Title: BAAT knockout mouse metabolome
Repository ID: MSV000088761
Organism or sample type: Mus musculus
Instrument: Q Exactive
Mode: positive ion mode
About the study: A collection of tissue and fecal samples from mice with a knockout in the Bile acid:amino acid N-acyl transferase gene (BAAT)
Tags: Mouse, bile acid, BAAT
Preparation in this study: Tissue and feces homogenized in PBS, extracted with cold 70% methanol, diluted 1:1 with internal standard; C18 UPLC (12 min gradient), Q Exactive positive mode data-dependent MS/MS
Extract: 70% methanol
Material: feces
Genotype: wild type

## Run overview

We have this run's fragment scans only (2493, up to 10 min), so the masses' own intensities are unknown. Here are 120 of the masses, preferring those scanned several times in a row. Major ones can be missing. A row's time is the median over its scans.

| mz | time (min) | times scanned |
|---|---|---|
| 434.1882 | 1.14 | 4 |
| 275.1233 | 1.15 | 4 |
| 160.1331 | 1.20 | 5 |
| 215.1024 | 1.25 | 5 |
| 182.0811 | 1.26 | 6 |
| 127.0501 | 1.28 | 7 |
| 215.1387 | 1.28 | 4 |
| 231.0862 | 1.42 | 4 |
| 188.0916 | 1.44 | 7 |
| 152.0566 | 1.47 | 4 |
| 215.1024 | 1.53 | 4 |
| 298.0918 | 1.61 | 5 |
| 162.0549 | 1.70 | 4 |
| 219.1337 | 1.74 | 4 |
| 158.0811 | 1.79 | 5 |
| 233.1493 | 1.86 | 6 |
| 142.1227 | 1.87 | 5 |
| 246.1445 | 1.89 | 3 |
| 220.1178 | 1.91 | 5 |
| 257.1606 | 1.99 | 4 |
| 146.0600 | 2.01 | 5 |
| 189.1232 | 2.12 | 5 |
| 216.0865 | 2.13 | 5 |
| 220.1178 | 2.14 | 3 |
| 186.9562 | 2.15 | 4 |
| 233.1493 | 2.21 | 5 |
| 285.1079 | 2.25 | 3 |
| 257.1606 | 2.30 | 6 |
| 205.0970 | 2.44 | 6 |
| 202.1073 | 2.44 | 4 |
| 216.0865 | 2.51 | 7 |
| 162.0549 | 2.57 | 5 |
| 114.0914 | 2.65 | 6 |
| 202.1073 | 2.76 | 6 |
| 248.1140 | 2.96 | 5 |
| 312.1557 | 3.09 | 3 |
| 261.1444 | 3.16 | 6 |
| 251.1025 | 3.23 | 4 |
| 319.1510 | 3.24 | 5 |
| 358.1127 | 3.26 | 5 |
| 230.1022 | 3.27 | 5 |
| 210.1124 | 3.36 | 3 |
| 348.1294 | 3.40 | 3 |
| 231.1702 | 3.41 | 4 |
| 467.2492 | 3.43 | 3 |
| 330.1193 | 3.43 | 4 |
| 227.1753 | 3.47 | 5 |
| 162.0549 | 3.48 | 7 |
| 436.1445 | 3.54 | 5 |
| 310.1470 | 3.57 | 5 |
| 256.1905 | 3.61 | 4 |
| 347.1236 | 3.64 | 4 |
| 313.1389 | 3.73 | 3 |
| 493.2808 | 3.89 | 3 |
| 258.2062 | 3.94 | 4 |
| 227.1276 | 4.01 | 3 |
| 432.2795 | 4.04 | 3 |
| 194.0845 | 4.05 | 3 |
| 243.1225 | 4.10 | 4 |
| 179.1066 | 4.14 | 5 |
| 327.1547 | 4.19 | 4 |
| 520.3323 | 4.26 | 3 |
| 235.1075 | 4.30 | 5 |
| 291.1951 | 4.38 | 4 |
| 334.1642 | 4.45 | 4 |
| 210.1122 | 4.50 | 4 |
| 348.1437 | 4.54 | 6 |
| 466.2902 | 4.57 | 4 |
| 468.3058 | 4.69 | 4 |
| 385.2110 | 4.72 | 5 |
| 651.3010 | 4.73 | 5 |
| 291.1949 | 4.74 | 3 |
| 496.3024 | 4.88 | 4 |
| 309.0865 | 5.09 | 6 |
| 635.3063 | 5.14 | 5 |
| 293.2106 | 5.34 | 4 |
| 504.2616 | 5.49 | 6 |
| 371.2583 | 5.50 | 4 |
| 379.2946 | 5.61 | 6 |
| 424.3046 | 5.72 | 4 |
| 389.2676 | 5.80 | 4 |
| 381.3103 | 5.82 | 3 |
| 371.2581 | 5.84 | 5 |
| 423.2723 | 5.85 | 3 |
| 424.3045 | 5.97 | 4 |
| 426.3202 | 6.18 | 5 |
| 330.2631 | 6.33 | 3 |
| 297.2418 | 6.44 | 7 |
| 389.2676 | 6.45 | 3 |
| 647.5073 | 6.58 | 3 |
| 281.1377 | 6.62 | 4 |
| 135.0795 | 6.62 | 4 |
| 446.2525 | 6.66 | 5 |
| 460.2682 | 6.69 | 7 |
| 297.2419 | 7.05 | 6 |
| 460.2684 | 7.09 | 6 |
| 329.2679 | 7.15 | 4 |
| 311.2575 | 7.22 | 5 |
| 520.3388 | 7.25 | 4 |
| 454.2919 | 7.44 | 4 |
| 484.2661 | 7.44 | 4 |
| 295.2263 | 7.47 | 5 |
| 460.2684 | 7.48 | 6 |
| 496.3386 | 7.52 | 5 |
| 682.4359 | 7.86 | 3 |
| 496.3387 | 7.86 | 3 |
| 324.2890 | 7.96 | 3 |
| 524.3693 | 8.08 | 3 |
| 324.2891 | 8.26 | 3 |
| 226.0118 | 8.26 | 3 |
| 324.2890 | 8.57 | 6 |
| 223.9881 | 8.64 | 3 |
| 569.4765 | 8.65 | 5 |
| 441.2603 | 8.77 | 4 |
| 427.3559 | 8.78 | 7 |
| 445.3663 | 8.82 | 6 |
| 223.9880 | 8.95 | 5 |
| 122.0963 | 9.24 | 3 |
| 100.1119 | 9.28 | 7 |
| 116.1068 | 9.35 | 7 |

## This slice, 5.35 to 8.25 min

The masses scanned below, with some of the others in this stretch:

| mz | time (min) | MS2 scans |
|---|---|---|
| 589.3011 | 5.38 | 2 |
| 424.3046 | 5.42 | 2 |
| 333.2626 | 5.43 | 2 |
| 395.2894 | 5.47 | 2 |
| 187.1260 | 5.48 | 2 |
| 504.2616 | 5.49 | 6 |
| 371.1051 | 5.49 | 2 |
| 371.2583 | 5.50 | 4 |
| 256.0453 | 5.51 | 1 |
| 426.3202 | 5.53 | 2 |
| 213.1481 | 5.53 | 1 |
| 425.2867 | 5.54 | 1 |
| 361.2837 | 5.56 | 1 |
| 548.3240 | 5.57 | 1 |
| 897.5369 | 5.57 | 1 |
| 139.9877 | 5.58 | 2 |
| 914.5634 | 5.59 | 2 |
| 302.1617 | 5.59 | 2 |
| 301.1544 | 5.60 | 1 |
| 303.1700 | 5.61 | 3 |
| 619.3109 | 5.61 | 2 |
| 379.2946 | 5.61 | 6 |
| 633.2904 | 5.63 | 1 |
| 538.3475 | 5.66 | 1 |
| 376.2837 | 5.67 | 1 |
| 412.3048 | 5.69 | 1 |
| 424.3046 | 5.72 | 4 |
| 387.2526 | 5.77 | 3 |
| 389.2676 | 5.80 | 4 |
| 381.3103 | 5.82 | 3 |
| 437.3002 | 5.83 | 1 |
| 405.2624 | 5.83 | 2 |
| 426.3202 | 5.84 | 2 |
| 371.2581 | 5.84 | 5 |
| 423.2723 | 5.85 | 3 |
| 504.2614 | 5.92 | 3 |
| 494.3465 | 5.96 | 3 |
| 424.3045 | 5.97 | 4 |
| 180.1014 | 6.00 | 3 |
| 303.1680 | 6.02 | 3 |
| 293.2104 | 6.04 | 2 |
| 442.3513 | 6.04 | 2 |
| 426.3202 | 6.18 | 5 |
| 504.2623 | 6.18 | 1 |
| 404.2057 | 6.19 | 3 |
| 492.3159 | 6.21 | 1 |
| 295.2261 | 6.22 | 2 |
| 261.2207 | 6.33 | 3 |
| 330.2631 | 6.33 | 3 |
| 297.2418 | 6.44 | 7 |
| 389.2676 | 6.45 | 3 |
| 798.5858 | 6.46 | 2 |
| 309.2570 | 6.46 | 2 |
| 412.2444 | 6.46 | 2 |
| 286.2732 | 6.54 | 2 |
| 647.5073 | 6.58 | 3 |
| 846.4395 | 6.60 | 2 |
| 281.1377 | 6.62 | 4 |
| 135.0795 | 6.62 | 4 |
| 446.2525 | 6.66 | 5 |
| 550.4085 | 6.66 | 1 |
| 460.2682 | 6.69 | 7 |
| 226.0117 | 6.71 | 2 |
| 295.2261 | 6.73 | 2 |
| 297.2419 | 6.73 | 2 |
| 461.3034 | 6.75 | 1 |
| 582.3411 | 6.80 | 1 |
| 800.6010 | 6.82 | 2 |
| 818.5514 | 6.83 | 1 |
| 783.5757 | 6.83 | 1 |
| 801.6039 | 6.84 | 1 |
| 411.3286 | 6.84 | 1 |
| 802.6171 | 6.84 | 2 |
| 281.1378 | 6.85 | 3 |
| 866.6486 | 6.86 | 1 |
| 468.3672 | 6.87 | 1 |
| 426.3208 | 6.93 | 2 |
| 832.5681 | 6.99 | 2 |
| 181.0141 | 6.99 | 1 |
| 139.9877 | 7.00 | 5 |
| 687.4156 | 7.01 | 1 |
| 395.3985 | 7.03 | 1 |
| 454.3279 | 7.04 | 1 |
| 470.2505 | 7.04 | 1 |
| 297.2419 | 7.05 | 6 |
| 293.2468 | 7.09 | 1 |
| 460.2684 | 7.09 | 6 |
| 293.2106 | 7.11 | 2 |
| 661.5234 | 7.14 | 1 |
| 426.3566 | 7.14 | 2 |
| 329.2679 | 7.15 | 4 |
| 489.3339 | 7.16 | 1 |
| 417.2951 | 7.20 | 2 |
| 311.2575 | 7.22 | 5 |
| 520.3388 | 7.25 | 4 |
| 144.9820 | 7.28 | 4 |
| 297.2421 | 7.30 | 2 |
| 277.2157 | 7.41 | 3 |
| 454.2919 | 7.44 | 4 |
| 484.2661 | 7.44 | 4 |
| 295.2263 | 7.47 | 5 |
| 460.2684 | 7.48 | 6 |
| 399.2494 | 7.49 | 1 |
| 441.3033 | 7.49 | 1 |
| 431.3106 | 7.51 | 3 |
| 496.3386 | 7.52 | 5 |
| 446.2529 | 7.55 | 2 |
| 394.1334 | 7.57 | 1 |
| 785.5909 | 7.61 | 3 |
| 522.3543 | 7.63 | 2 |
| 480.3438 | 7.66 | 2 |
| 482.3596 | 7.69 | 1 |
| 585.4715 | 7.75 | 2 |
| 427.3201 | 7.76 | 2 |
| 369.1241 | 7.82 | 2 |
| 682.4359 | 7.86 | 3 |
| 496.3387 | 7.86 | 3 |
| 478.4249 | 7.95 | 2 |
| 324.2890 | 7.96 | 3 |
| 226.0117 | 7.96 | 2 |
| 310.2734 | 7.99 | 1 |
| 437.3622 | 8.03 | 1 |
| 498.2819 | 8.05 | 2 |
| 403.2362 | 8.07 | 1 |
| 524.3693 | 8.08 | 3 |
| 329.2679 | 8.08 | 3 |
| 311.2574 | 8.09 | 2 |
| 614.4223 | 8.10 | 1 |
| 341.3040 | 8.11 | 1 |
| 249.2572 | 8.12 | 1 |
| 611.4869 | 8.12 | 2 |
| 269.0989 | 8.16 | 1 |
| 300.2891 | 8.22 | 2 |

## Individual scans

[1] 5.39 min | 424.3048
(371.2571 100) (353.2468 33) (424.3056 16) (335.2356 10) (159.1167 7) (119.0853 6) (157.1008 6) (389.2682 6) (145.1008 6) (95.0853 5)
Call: Putatively 3-Dehydrocholic acid (C24H38O5, [M+NH4]+): CC(CCC(=O)O)C1CCC2C3C(O)CC4CC(=O)CCC4(C)C3CC(O)C12C. Class: Lipids and lipid-like molecules > Steroids and steroid derivatives.
Peak formulas, by exact mass:
95.0853 C7H11+
119.0853 C9H11+
145.1008 C11H13+
157.1008 C12H13+
159.1167 C12H15+
335.2356 C24H31O+
353.2468 C24H33O2+
371.2571 C24H35O3+
424.3056 C24H42NO5+ precursor

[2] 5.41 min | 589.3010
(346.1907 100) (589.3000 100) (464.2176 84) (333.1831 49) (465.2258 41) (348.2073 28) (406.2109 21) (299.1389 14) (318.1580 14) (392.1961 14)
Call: C33H41N4O6+; most likely C33H40N4O6 as [M+H]+. No structure assigned. Likely class: Tetrapyrroles and derivatives.
Chance of each structure for C33H40N4O6 [M+H]+:
10% CC=C1C(=CC2=NC(=Cc3[nH]c(CC4NC(=O)C(CC)=C4C)c(C)c3CCC(=O)O)C(CCC(=O)O)=C2C)NC(=O)C1C (in silico)
90% something else
Peak formulas, by exact mass:
299.1389 C17H19N2O3+
318.1580 C17H22N2O4+•
346.1907 C22H24N3O+
348.2073 C22H26N3O+
392.1961 C23H26N3O3+
406.2109 C24H28N3O3+
464.2176 C26H30N3O5+
465.2258 C28H33O6+
589.3000 C33H41N4O6+ precursor

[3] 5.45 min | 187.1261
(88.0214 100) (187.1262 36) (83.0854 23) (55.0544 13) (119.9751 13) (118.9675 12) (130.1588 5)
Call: [M+H]+ of C9H18N2S, probably 3-cyclohexyl-1,1-dimethylthiourea, CN(C)C(=S)NC1CCCCC1. Likely class: Thioureas.
Chance of each structure for C9H18N2S [M+H]+:
74% 3-cyclohexyl-1,1-dimethylthiourea, CN(C)C(=S)NC1CCCCC1
26% something else
Peak formulas, by exact mass:
55.0544 C4H7+
83.0854 C6H11+ from *C1CCCCC1
88.0214 C3H6NS+
187.1262 C9H19N2S+ precursor

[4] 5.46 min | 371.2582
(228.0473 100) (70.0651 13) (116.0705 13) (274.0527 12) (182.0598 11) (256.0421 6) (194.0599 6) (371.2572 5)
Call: Elutes with scan 1, and together they fit one molecule, C24H38O5, as [M+NH4]+ there and [M+H-2H2O]+ here. Without that clue: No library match. No formula scored well. Fragments with one fitting formula: 116.0705 C5H10NO2+, 70.0651 C4H8N+.

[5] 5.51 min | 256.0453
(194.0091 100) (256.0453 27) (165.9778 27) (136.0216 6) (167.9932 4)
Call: [M+H]+ of C11H13NO2S2, probably 2-[2-(1,3-benzothiazol-2-ylsulfanyl)ethoxy]ethanol, OCCOCCSc1nc2ccccc2s1. Likely class: Benzothiazoles.
Chance of each structure for C11H13NO2S2 [M+H]+:
79% 2-[2-(1,3-benzothiazol-2-ylsulfanyl)ethoxy]ethanol, OCCOCCSc1nc2ccccc2s1
21% something else
Peak formulas, by exact mass:
136.0216 C7H6NS+ from *c1nc2ccccc2s1
165.9778 C7H4NS2+ from *Sc1nc2ccccc2s1
167.9932 C7H6NS2+ from *Sc1nc2ccccc2s1
194.0091 C9H8NS2+ from *CCSc1nc2ccccc2s1
256.0453 C11H14NO2S2+ precursor

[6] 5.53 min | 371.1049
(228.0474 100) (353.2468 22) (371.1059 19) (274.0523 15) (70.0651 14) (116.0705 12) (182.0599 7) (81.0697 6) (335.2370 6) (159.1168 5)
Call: Best ion formula, uncertain: C19H19N2O4S+. Likely class: Carboxylic acids and derivatives.
Peak formulas, by exact mass:
70.0651 C4H8N+
81.0697 C6H9+
116.0705 C5H10NO2+
159.1168 C12H15+
182.0599 C12H8NO+
228.0474 C13H10NOS+
274.0523 C14H12NO3S+
371.1059 C19H19N2O4S+ precursor

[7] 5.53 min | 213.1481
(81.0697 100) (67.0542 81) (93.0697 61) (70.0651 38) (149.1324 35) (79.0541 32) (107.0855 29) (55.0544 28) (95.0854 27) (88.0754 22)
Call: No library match. No formula scored well. Losses from the precursor: CH2O2 + H2O to 149.1324. Fragments with one fitting formula: 149.1324 C11H17+, 107.0855 C8H11+, 95.0854 C7H11+, 93.0697 C7H9+, 81.0697 C6H9+, 79.0541 C6H7+, 67.0542 C5H7+, 55.0544 C4H7+.

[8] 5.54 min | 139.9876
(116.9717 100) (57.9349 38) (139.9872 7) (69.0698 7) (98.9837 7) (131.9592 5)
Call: Reads as inorganic or metal-containing ion.

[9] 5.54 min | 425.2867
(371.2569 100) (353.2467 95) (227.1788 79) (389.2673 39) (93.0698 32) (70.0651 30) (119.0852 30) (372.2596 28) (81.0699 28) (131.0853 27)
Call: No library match. No formula scored well. Fragments with one fitting formula: 131.0853 C10H11+, 119.0852 C9H11+, 93.0698 C7H9+, 81.0699 C6H9+, 70.0651 C4H8N+. Possible markers: 70.0651 (proline immonium).

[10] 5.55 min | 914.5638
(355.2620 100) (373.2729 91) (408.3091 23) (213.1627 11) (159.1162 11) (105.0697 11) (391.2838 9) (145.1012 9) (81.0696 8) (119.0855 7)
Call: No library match. No formula scored well. Fragments with one fitting formula: 159.1162 C12H15+, 145.1012 C11H13+, 119.0855 C9H11+, 105.0697 C8H9+, 81.0696 C6H9+.

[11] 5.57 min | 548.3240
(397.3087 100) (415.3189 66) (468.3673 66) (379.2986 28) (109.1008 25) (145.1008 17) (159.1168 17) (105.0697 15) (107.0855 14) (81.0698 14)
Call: The ion is C27H50NO8S+. Likely class: Steroids and steroid derivatives.
Peak formulas, by exact mass:
81.0698 C6H9+
105.0697 C8H9+
107.0855 C8H11+
109.1008 C8H13+
145.1008 C11H13+
159.1168 C12H15+
468.3673 C27H50NO5+

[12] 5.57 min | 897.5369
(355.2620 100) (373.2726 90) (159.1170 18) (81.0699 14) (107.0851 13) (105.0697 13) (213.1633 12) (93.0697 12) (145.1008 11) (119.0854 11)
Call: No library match. No formula scored well. Fragments with one fitting formula: 159.1170 C12H15+, 145.1008 C11H13+, 119.0854 C9H11+, 107.0851 C8H11+, 105.0697 C8H9+, 93.0697 C7H9+, 81.0699 C6H9+.

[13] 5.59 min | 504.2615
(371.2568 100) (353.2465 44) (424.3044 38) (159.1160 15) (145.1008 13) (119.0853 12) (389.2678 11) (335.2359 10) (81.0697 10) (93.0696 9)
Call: The ion is C24H42NO8S+.

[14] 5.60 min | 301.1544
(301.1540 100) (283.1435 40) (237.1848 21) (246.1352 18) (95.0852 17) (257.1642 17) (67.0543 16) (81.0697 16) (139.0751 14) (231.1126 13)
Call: C17H21N2O3+; most likely C17H20N2O3 as [M+H]+. No structure assigned.
Chance of each structure for C17H20N2O3 [M+H]+:
17% C=CC1=C(C)C(=O)NC1=CC1=NC(C)C(CCC(=O)O)=C1C
6% C=CC1=C(C)C(=Cc2[nH]c(C)c(CCC(=O)O)c2C)NC1=O
77% something else
Peak formulas, by exact mass:
67.0543 C5H7+
81.0697 C6H9+
95.0852 C7H11+
139.0751 C8H11O2+
231.1126 C13H15N2O2+
246.1352 C14H18N2O2+•
257.1642 C16H21N2O+
283.1435 C17H19N2O2+
301.1540 C17H21N2O3+ precursor

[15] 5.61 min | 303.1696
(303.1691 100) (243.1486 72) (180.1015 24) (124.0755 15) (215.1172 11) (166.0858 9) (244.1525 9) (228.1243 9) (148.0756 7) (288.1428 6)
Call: Tentatively CCC1=C(C)C(=O)NC1=Cc1[nH]c(C)c(CCC(=O)O)c1C or a related isomer (C17H22N2O3, [M+H]+).
Chance of each structure for C17H22N2O3 [M+H]+:
36% CCC1=C(C)C(=O)NC1=Cc1[nH]c(C)c(CCC(=O)O)c1C
3% CCC1=C(CC)C(=Cc2[nH]cc(CCC(=O)O)c2C)NC1=O
61% something else
Peak formulas, by exact mass:
124.0755 C7H10NO+
148.0756 C9H10NO+
166.0858 C9H12NO2+
180.1015 C10H14NO2+
215.1172 C13H15N2O+
243.1486 C15H19N2O+
303.1691 C17H23N2O3+ precursor

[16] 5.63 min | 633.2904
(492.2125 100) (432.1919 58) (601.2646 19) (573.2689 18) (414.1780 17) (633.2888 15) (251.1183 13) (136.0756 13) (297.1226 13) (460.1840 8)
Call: C34H41N4O8+; most likely C34H40N4O8 as [M+H]+. No structure assigned. Likely class: Tetrapyrroles and derivatives.
Chance of each structure for C34H40N4O8 [M+H]+:
15% C=CC1=C(C)C(CC2=NC(=C3c4[nH]c(CC5NC(=O)C(C)=C5CCO)c(C)c4C(=O)C3C(=O)OC)C(CCC(=O)O)C2C)NC1=O (in silico)
3% COC(=O)C1C(=O)c2c([nH]c(Cc3[nH]c(C=O)c(C)c3CCO)c2C)C1=C1N=C(CC2NC(=O)C(C)=C2C)C(C)C1CCC(=O)O (in silico)
82% something else
Peak formulas, by exact mass:
136.0756 C8H10NO+
251.1183 C16H15N2O+
297.1226 C17H17N2O3+
414.1780 C22H26N2O6+•
432.1919 C25H26N3O4+
492.2125 C27H30N3O6+
573.2689 C32H37N4O6+
601.2646 C33H37N4O7+
633.2888 C34H41N4O8+ precursor

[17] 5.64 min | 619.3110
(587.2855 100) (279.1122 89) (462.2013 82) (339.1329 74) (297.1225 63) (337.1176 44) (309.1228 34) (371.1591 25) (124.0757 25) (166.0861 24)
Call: C34H43N4O7+; most likely C34H42N4O7 as [M+H]+. No structure assigned. Likely class: Tetrapyrroles and derivatives.
Chance of each structure for C34H42N4O7 [M+H]+:
13% CCC1=C(C)C(Cc2[nH]c(C3c4[nH]c(CC5NC(=O)C(C)=C5CC)c(C)c4C(=O)C3C(=O)OC)c(CCC(=O)O)c2C)NC1=O (in silico)
87% something else
Peak formulas, by exact mass:
124.0757 C7H10NO+
166.0861 C9H12NO2+
279.1122 C17H15N2O2+
297.1225 C17H17N2O3+
309.1228 C18H17N2O3+
337.1176 C19H17N2O4+
339.1329 C19H19N2O4+
371.1591 C20H23N2O5+
462.2013 C26H28N3O5+
587.2855 C33H39N4O6+

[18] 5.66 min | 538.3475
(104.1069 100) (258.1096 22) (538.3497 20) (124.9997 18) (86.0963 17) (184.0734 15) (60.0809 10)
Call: Tentatively the lipid LPC 18:1;O (C26H52NO8P, [M+H]+).
Peak formulas, by exact mass:
60.0809 C3H10N+
86.0963 C5H12N+
104.1069 C5H14NO+
124.9997 C2H6O4P+
184.0734 C5H15NO4P+
258.1096 C8H21NO6P+
538.3497 C26H53NO8P+ precursor

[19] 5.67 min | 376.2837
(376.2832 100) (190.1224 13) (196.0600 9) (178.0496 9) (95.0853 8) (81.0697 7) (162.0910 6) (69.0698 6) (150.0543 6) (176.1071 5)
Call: Best ion formula, uncertain: C23H38NO3+.
Peak formulas, by exact mass:
69.0698 C5H9+
81.0697 C6H9+
95.0853 C7H11+
150.0543 C8H8NO2+
162.0910 C10H12NO+
176.1071 C11H14NO+
178.0496 C9H8NO3+
190.1224 C12H16NO+
376.2832 C23H38NO3+ precursor

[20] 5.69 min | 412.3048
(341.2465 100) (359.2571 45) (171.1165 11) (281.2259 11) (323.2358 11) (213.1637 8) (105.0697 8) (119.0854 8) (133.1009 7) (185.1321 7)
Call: [M+NH4]+ of C23H38O5; best candidate, uncertain: Norcholic acid, CC(CC(=O)O)C1CCC2C3C(O)CC4CC(O)CCC4(C)C3CC(O)C12C. Likely class: Steroids and steroid derivatives.
Chance of each structure for C23H38O5 [M+NH4]+:
53% Norcholic acid, CC(CC(=O)O)C1CCC2C3C(O)CC4CC(O)CCC4(C)C3CC(O)C12C
8% CC(CCC(=O)O)C1CCC2C1C(O)CC1C2C(O)CC2CC(O)CCC21C
5% CC(CCC(=O)O)C1CCC2C3C(O)CC4CC(O)CCC4C3CC(O)C12C
4% Noravicholic acid, CC(CC(=O)O)C1C(O)CC2C3C(O)CC4CC(O)CCC4(C)C3CCC21C
4% CC(CCC(=O)O)C1C(O)CC2C1CCC1C2C(O)CC2CC(O)CCC21C
26% something else
Peak formulas, by exact mass:
105.0697 C8H9+
119.0854 C9H11+
133.1009 C10H13+
171.1165 C13H15+
185.1321 C14H17+
213.1637 C16H21+
281.2259 C21H29+
323.2358 C23H31O+
341.2465 C23H33O2+
359.2571 C23H35O3+

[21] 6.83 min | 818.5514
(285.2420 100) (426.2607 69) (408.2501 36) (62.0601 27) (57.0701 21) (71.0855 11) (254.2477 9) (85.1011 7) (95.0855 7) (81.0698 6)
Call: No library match. No formula scored well. Fragments with one fitting formula: 95.0855 C7H11+, 85.1011 C6H13+, 81.0698 C6H9+, 71.0855 C5H11+, 62.0601 C2H8NO+, 57.0701 C4H9+.

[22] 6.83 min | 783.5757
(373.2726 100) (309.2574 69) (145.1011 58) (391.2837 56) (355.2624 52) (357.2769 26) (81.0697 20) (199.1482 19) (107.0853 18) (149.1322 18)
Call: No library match. No formula scored well. Fragments with one fitting formula: 149.1322 C11H17+, 145.1011 C11H13+, 107.0853 C8H11+, 81.0697 C6H9+.

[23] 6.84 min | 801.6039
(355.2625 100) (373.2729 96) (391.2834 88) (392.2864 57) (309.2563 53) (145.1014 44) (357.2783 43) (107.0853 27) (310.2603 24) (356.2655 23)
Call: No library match. No formula scored well. Fragments with one fitting formula: 145.1014 C11H13+, 107.0853 C8H11+.

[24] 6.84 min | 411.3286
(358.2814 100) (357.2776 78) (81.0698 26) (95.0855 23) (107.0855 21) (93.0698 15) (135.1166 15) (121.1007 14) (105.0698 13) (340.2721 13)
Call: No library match. No formula scored well. Fragments with one fitting formula: 135.1166 C10H15+, 121.1007 C9H13+, 107.0855 C8H11+, 105.0698 C8H9+, 95.0855 C7H11+, 93.0698 C7H9+, 81.0698 C6H9+.

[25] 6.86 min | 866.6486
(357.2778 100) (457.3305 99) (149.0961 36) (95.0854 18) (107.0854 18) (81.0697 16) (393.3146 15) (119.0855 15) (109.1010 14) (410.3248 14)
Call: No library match. No formula scored well. Fragments with one fitting formula: 149.0961 C10H13O+, 119.0855 C9H11+, 109.1010 C8H13+, 107.0854 C8H11+, 95.0854 C7H11+, 81.0697 C6H9+.

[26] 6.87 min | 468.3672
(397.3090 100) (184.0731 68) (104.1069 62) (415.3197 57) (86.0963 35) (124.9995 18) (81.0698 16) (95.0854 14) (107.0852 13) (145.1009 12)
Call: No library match. No formula scored well. Fragments with one fitting formula: 145.1009 C11H13+, 107.0852 C8H11+, 104.1069 C5H14NO+, 95.0854 C7H11+, 86.0963 C5H12N+, 81.0698 C6H9+. Possible markers: 104.1069 (choline).

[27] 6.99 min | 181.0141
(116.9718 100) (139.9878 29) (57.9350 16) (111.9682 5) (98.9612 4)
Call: Reads as inorganic or metal-containing ion.

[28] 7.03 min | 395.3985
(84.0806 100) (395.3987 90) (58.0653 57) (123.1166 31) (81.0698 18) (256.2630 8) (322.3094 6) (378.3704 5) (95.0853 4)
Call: [M+H]+ of C25H50N2O; probably N-(2,2,6,6-tetramethylpiperidin-4-yl)hexadecanamide, CCCCCCCCCCCCCCCC(=O)NC1CC(C)(C)NC(C)(C)C1 or a near isomer. Likely class: Fatty Acyls.
Peak formulas, by exact mass:
58.0653 C3H8N+
81.0698 C6H9+
84.0806 C5H10N+
95.0853 C7H11+
123.1166 C9H15+
256.2630 C16H34NO+
322.3094 C21H40NO+
395.3987 C25H51N2O+ precursor

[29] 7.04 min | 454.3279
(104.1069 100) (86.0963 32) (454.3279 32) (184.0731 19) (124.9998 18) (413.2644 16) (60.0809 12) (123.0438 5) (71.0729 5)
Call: Probably LPC O-14:0, C22H48NO6P, as [M+H]+.
Peak formulas, by exact mass:
60.0809 C3H10N+
86.0963 C5H12N+
104.1069 C5H14NO+
123.0438 C7H7O2+
124.9998 C2H6O4P+
184.0731 C5H15NO4P+
454.3279 C22H49NO6P+ precursor

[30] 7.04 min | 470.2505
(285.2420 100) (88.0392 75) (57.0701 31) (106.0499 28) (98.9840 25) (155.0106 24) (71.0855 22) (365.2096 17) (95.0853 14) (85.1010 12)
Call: Tentatively the lipid LPS 14:0 (C20H40NO9P, [M+H]+).
Peak formulas, by exact mass:
57.0701 C4H9+
71.0855 C5H11+
85.1010 C6H13+
88.0392 C3H6NO2+
95.0853 C7H11+
98.9840 H4O4P+
106.0499 C3H8NO3+
155.0106 C3H8O5P+
285.2420 C17H33O3+
365.2096 C17H34O6P+

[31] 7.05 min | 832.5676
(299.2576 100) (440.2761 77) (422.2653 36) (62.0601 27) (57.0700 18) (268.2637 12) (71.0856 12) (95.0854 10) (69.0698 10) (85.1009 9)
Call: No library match. No formula scored well. Fragments with one fitting formula: 95.0854 C7H11+, 85.1009 C6H13+, 71.0856 C5H11+, 69.0698 C5H9+, 62.0601 C2H8NO+, 57.0700 C4H9+.

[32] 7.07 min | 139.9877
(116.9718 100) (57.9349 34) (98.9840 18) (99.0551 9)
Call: Reads as inorganic or metal-containing ion.

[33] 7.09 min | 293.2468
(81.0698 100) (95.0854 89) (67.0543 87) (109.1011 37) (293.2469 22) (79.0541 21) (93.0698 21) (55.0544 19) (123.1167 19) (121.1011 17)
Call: Tentatively the lipid FA 18:3 methyl ester (C19H32O2, [M+H]+).
Peak formulas, by exact mass:
55.0544 C4H7+
67.0543 C5H7+
79.0541 C6H7+
81.0698 C6H9+
93.0698 C7H9+
95.0854 C7H11+
109.1011 C8H13+
121.1011 C9H13+
123.1167 C9H15+
293.2469 C19H33O2+ precursor

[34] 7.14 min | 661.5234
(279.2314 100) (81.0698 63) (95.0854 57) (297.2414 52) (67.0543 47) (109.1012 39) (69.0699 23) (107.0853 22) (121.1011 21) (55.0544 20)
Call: Best ion formula, uncertain: C37H73O9+. This ion alone may not settle the call.
Peak formulas, by exact mass:
55.0544 C4H7+
67.0543 C5H7+
69.0699 C5H9+
81.0698 C6H9+
95.0854 C7H11+
107.0853 C8H11+
109.1012 C8H13+
121.1011 C9H13+
279.2314 C18H31O2+
297.2414 C18H33O3+

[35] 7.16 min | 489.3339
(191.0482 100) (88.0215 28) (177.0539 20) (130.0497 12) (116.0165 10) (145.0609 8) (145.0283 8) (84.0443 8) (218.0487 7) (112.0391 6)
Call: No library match. Candidate ion formulas, none certain: C25H49N2O5S+, score 0.22. Fragments with one fitting formula: 145.0609 C5H9N2O3+, 130.0497 C5H8NO3+, 112.0391 C5H6NO2+, 84.0443 C4H6NO+.

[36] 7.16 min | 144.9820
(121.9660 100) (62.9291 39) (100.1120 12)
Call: Reads as inorganic or metal-containing ion.

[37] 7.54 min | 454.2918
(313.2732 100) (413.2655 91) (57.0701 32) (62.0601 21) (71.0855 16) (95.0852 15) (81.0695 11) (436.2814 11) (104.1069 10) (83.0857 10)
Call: The ion is C21H45NO7P+. Likely class: Glycerophospholipids.
Peak formulas, by exact mass:
57.0701 C4H9+
62.0601 C2H8NO+
71.0855 C5H11+
81.0695 C6H9+
83.0857 C6H11+
95.0852 C7H11+
104.1069 C5H14NO+
313.2732 C19H37O3+
413.2655 C19H42O7P+
436.2814 C21H43NO6P+

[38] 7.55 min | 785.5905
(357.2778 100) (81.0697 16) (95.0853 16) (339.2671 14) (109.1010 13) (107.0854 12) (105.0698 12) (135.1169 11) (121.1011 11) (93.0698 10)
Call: The ion is C48H81O8+. Likely class: Steroids and steroid derivatives.
Peak formulas, by exact mass:
81.0697 C6H9+
93.0698 C7H9+
95.0853 C7H11+
105.0698 C8H9+
107.0854 C8H11+
109.1010 C8H13+
121.1011 C9H13+
135.1169 C10H15+
339.2671 C24H35O+
357.2778 C24H37O2+

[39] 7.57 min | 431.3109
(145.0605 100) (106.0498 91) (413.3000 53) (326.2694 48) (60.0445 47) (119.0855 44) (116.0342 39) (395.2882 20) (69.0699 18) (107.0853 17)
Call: C22H43N2O6+; most likely C22H42N2O6 as [M+H]+. No structure assigned. Likely class: Carboxylic acids and derivatives.
Peak formulas, by exact mass:
60.0445 C2H6NO+
69.0699 C5H9+
106.0498 C3H8NO3+
107.0853 C8H11+
116.0342 C4H6NO3+
119.0855 C9H11+
145.0605 C5H9N2O3+
326.2694 C19H36NO3+
395.2882 C22H39N2O4+
413.3000 C22H41N2O5+

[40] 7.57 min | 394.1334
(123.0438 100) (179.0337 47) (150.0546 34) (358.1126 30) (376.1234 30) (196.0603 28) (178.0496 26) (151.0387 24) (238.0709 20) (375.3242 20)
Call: The ion is C15H24NO11+.
Peak formulas, by exact mass:
123.0438 C7H7O2+
150.0546 C8H8NO2+
151.0387 C8H7O3+
178.0496 C9H8NO3+
179.0337 C9H7O4+
196.0603 C9H10NO4+
358.1126 C15H20NO9+
376.1234 C15H22NO10+

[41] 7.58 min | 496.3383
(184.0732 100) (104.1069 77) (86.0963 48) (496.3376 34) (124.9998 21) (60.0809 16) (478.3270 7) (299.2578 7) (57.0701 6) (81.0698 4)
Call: Lipid: LPC 16:0 (C24H50NO7P, [M+H]+). Branching and the place of the chain on the backbone are not determined.
Peak formulas, by exact mass:
57.0701 C4H9+
60.0809 C3H10N+
81.0698 C6H9+
86.0963 C5H12N+
104.1069 C5H14NO+
124.9998 C2H6O4P+
184.0732 C5H15NO4P+
299.2578 C18H35O3+
478.3270 C24H49NO6P+
496.3376 C24H51NO7P+ precursor

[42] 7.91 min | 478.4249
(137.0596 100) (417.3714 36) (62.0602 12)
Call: Best ion formula, uncertain: C30H56NO3+.
Peak formulas, by exact mass:
62.0602 C2H8NO+
137.0596 C8H9O2+
417.3714 C28H49O2+

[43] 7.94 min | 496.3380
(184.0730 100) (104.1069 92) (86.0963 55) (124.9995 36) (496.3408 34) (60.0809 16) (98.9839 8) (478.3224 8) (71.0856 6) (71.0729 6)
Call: Fragments are those of a lysophosphatidylcholine. Mass fits LPC 16:0, C24H50NO7P, as [M+H]+. The spectrum gives chain length, not branching or attachment site.
Peak formulas, by exact mass:
60.0809 C3H10N+
71.0856 C5H11+
86.0963 C5H12N+
98.9839 H4O4P+
104.1069 C5H14NO+
124.9995 C2H6O4P+
184.0730 C5H15NO4P+
496.3408 C24H51NO7P+ precursor

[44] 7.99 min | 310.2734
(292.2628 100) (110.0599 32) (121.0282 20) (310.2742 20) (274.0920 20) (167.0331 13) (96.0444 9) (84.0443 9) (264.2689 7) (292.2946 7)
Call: The ion is C19H36NO2+.
Peak formulas, by exact mass:
84.0443 C4H6NO+
96.0444 C5H6NO+
110.0599 C6H8NO+
264.2689 C18H34N+
292.2628 C19H34NO+
310.2742 C19H36NO2+ precursor

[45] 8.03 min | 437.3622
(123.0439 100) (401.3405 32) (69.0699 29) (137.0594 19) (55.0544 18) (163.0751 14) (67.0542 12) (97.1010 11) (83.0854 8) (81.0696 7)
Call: C27H49O4+; most likely C27H48O4 as [M+H]+. No structure assigned. Likely class: Fatty Acyls.
Chance of each structure for C27H48O4 [M+H]+:
5% CCCCCCC(O)C(O)CCCCCCCCCCCCCc1cc(O)cc(O)c1 (in silico)
5% OCCCCCCCCCCCCCCCCCCCC(O)Cc1cc(O)cc(O)c1 (in silico)
4% CCCCCCCCC(O)C(O)CCCCCCCCCCCc1cc(O)cc(O)c1 (in silico)
86% something else
Peak formulas, by exact mass:
55.0544 C4H7+
67.0542 C5H7+
69.0699 C5H9+
81.0696 C6H9+
83.0854 C6H11+
97.1010 C7H13+
123.0439 C7H7O2+
137.0594 C8H9O2+
163.0751 C10H11O2+
401.3405 C27H45O2+

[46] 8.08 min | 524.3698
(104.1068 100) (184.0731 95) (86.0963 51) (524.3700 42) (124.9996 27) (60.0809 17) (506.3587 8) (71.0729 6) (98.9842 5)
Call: [M+H]+ of LPC 18:0, C26H54NO7P (rule-based lipid annotation).
Peak formulas, by exact mass:
60.0809 C3H10N+
86.0963 C5H12N+
98.9842 H4O4P+
104.1068 C5H14NO+
124.9996 C2H6O4P+
184.0731 C5H15NO4P+
506.3587 C26H53NO6P+
524.3700 C26H55NO7P+ precursor

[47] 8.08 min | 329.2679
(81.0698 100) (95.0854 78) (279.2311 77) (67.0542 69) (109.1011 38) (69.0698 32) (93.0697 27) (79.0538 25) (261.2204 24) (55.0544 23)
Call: C19H37O4+; most likely C19H36O4 as [M+H]+. No structure assigned.
Peak formulas, by exact mass:
55.0544 C4H7+
67.0542 C5H7+
69.0698 C5H9+
79.0538 C6H7+
81.0698 C6H9+
93.0697 C7H9+
95.0854 C7H11+
109.1011 C8H13+
261.2204 C18H29O+
279.2311 C18H31O2+

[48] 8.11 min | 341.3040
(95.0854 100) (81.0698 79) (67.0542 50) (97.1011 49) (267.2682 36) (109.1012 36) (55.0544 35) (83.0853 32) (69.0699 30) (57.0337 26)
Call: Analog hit: MG 18:1 | [M+H-H2O]+ | delta +2.0157 | +H2. Ion formula C21H41O3+. Likely change: two more hydrogens (a reduced form). The scaffold is a hypothesis.
Peak formulas, by exact mass:
55.0544 C4H7+
57.0337 C3H5O+
67.0542 C5H7+
69.0699 C5H9+
81.0698 C6H9+
83.0853 C6H11+
95.0854 C7H11+
97.1011 C7H13+
109.1012 C8H13+
267.2682 C18H35O+

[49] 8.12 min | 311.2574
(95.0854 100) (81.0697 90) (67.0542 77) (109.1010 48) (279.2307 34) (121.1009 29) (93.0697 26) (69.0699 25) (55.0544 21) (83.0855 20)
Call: Appears at about the same time as scan 47, and the two masses fit one molecule, C19H36O4, as [M+H]+ there and [M+H-H2O]+ here. The ion is then C19H35O3+.
Peak formulas, by exact mass:
55.0544 C4H7+
67.0542 C5H7+
69.0699 C5H9+
81.0697 C6H9+
83.0855 C6H11+
93.0697 C7H9+
95.0854 C7H11+
109.1010 C8H13+
121.1009 C9H13+
279.2307 C18H31O2+

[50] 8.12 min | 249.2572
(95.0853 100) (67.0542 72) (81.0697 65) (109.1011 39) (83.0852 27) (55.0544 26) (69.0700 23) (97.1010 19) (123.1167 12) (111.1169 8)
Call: The ion is C18H33+.
Peak formulas, by exact mass:
55.0544 C4H7+
67.0542 C5H7+
69.0700 C5H9+
81.0697 C6H9+
83.0852 C6H11+
95.0853 C7H11+
97.1010 C7H13+
109.1011 C8H13+
111.1169 C8H15+
123.1167 C9H15+

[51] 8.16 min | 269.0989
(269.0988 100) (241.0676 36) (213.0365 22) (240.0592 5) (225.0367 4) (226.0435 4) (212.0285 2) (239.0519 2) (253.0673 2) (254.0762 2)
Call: Putatively 2,4-Diethyl-thioxanthen-9-one (C17H16OS, [M+H]+): CCc1cc(CC)c2sc3ccccc3c(=O)c2c1.
Peak formulas, by exact mass:
213.0365 C13H9OS+
225.0367 C14H9OS+
239.0519 C15H11OS+
240.0592 C15H12OS+•
241.0676 C15H13OS+
253.0673 C16H13OS+
269.0988 C17H17OS+ precursor

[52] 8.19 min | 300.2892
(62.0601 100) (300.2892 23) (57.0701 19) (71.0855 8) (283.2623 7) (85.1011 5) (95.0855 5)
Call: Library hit: Palmitoylethanolamide; C18H37NO2; [M+H]+; CCCCCCCCCCCCCCCC(=O)NCCO. Lipid shorthand: NAE 16:0. The spectrum does not place double bonds or branches. (Carboximidic acids and derivatives).
Peak formulas, by exact mass:
57.0701 C4H9+
62.0601 C2H8NO+
71.0855 C5H11+
85.1011 C6H13+
95.0855 C7H11+
283.2623 C18H35O2+
300.2892 C18H38NO2+ precursor

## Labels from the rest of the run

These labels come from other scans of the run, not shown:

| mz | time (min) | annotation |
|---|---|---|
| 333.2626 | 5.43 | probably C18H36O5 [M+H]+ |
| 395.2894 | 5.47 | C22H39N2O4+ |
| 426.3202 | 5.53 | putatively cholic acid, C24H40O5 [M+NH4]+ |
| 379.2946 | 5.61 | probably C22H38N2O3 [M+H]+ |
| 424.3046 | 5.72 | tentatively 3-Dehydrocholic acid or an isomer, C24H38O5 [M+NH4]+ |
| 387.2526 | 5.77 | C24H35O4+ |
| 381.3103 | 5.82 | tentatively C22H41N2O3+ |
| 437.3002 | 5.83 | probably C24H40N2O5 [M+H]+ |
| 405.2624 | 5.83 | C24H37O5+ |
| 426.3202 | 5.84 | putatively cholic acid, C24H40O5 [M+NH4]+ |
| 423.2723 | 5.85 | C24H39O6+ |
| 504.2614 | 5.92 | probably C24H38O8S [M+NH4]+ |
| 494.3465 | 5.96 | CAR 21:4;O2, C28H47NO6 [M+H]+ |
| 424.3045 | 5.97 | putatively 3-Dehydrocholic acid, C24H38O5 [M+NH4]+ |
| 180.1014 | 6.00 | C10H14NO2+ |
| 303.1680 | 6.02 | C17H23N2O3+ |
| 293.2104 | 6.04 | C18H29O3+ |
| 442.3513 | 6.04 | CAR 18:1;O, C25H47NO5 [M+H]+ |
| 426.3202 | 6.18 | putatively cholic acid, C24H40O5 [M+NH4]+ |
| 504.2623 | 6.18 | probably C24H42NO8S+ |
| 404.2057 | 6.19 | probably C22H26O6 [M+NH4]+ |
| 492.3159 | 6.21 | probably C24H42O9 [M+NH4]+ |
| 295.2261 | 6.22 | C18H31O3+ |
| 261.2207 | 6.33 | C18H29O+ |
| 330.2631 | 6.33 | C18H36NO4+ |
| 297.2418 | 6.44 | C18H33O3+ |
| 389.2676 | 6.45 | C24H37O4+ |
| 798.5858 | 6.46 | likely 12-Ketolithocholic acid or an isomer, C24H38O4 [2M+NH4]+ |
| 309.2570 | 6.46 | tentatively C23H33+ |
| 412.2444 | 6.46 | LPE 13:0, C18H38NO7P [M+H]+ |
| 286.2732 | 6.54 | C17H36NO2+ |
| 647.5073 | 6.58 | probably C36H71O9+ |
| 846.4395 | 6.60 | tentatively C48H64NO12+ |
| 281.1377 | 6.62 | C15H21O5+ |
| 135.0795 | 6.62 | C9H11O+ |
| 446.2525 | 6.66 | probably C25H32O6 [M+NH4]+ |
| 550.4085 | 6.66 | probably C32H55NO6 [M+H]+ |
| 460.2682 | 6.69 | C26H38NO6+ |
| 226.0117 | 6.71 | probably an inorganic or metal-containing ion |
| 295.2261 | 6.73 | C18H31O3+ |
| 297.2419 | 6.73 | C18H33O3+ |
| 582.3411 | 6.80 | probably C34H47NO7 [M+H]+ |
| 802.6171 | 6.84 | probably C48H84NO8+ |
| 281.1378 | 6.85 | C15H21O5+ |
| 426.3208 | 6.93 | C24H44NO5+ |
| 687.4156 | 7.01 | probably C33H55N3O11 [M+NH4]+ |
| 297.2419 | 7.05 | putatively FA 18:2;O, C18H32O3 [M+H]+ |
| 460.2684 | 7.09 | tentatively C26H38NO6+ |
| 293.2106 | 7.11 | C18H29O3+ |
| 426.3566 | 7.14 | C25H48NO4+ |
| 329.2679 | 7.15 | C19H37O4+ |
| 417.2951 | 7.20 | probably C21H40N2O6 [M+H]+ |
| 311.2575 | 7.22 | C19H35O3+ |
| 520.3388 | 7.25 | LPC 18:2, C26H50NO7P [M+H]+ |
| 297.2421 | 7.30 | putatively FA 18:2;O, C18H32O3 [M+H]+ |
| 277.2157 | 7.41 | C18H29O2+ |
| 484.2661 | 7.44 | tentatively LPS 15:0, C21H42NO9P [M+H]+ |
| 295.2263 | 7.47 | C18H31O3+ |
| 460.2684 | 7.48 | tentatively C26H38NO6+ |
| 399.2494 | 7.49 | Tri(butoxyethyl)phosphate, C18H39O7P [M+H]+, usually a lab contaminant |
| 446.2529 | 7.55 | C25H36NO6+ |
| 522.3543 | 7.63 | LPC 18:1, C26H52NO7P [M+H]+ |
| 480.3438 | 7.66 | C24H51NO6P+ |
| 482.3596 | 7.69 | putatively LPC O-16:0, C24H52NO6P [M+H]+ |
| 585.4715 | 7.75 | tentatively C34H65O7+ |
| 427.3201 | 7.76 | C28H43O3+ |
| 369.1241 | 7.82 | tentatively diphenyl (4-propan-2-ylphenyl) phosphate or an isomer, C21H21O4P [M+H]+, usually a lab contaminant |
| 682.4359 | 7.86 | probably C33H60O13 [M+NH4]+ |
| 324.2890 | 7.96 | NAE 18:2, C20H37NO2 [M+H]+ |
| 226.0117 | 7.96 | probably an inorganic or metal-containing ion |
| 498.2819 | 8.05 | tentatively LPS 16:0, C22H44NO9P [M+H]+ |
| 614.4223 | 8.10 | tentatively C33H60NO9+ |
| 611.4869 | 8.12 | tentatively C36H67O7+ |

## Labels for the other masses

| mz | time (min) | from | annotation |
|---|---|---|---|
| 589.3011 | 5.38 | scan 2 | probably C33H40N4O6 [M+H]+ |
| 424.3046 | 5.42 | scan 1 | putatively 3-Dehydrocholic acid, C24H38O5 [M+NH4]+ |
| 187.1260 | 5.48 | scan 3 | likely 3-cyclohexyl-1,1-dimethylthiourea, C9H18N2S [M+H]+ |
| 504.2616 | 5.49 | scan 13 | probably C24H42NO8S+ |
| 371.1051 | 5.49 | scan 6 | tentatively C19H19N2O4S+ |
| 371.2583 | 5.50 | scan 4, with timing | probably [M+H-2H2O]+ of the molecule that gives 424.3046 (putatively 3-Dehydrocholic acid) |
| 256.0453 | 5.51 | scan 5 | likely 2-[2-(1,3-benzothiazol-2-ylsulfanyl)ethoxy]ethanol, C11H13NO2S2 [M+H]+, usually a lab contaminant |
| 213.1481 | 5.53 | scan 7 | not assigned |
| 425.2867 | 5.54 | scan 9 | not assigned |
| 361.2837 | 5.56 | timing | probably [M+H-H2O]+ of the molecule that gives 379.2946 (C22H38N2O3) |
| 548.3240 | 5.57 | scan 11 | C27H50NO8S+ |
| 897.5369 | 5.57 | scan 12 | not assigned |
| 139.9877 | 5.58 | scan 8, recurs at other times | probably an inorganic or metal-containing ion (perhaps background, or a peak's tail) |
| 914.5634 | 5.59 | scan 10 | not assigned |
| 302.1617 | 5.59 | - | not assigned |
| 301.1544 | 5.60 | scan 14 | probably C17H20N2O3 [M+H]+ |
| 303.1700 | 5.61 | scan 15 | tentatively CCC1=C(C)C(=O)NC1=Cc1[nH]c(C)c(CCC(=O)O)c1C or an isomer, C17H22N2O3 [M+H]+ |
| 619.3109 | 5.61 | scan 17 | probably C34H42N4O7 [M+H]+ |
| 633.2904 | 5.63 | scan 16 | probably C34H40N4O8 [M+H]+ |
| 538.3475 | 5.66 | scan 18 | tentatively LPC 18:1;O, C26H52NO8P [M+H]+ |
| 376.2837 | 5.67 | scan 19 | tentatively C23H38NO3+ |
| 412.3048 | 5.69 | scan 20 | tentatively Norcholic acid, C23H38O5 [M+NH4]+ |
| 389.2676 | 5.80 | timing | probably [M+H-H2O]+ of the molecule that gives 424.3046 (tentatively 3-Dehydrocholic acid or an isomer) |
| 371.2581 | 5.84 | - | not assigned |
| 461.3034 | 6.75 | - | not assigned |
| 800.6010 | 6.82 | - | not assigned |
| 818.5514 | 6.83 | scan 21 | not assigned |
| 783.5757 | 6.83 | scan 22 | not assigned |
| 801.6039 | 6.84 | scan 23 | not assigned |
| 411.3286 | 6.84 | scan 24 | not assigned |
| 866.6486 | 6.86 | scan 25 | not assigned |
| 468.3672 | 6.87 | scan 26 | not assigned |
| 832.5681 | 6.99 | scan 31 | not assigned |
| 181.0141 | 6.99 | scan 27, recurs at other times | probably an inorganic or metal-containing ion (perhaps background, or a peak's tail) |
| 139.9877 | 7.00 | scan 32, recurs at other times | probably an inorganic or metal-containing ion (perhaps background, or a peak's tail) |
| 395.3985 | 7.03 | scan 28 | likely N-(2,2,6,6-tetramethylpiperidin-4-yl)hexadecanamide or an isomer, C25H50N2O [M+H]+, usually a lab contaminant |
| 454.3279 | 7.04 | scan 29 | likely LPC O-14:0, C22H48NO6P [M+H]+ |
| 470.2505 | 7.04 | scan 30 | tentatively LPS 14:0, C20H40NO9P [M+H]+ |
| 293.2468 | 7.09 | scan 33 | tentatively FA 18:3 methyl ester, C19H32O2 [M+H]+ |
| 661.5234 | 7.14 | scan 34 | tentatively C37H73O9+ |
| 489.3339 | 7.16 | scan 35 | not assigned |
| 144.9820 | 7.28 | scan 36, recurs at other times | probably an inorganic or metal-containing ion (perhaps background, or a peak's tail) |
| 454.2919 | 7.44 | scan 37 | C21H45NO7P+ |
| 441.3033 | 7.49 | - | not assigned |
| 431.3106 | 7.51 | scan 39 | probably C22H42N2O6 [M+H]+ |
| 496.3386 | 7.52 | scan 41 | LPC 16:0, C24H50NO7P [M+H]+ |
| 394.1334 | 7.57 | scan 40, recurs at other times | C15H24NO11+ (perhaps background, or a peak's tail) |
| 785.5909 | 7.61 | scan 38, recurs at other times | C48H81O8+ (perhaps background, or a peak's tail) |
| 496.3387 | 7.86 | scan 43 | LPC 16:0, C24H50NO7P [M+H]+ |
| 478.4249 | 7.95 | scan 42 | tentatively C30H56NO3+ |
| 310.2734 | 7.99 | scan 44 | C19H36NO2+ |
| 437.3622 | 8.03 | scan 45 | probably C27H48O4 [M+H]+ |
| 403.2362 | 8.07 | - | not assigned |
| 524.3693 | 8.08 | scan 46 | LPC 18:0, C26H54NO7P [M+H]+ |
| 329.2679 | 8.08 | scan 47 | probably C19H36O4 [M+H]+ |
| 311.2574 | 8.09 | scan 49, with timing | probably [M+H-H2O]+ of the molecule that gives 329.2679 (C19H36O4) |
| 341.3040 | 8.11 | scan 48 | C21H41O3+ |
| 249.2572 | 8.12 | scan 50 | C18H33+ |
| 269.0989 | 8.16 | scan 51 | putatively 2,4-Diethyl-thioxanthen-9-one, C17H16OS [M+H]+, usually a lab contaminant |
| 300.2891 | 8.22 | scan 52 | putatively Palmitoylethanolamide or an isomer, C18H37NO2 [M+H]+ |

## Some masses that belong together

- At 5.42 min, 2 masses probably come from one molecule, putatively 3-Dehydrocholic acid (C24H38O5): 424.3046 [M+NH4]+ and 371.2583 [M+H-2H2O]+.
- At 5.61 min, 2 masses probably come from one molecule, C22H38N2O3: 379.2946 [M+H]+ and 361.2837 [M+H-H2O]+.
- At 5.72 min, 2 masses probably come from one molecule, tentatively 3-Dehydrocholic acid or an isomer (C24H38O5): 424.3046 [M+NH4]+ and 389.2676 [M+H-H2O]+.
- At 8.08 min, 2 masses probably come from one molecule, C19H36O4: 329.2679 [M+H]+ and 311.2574 [M+H-H2O]+.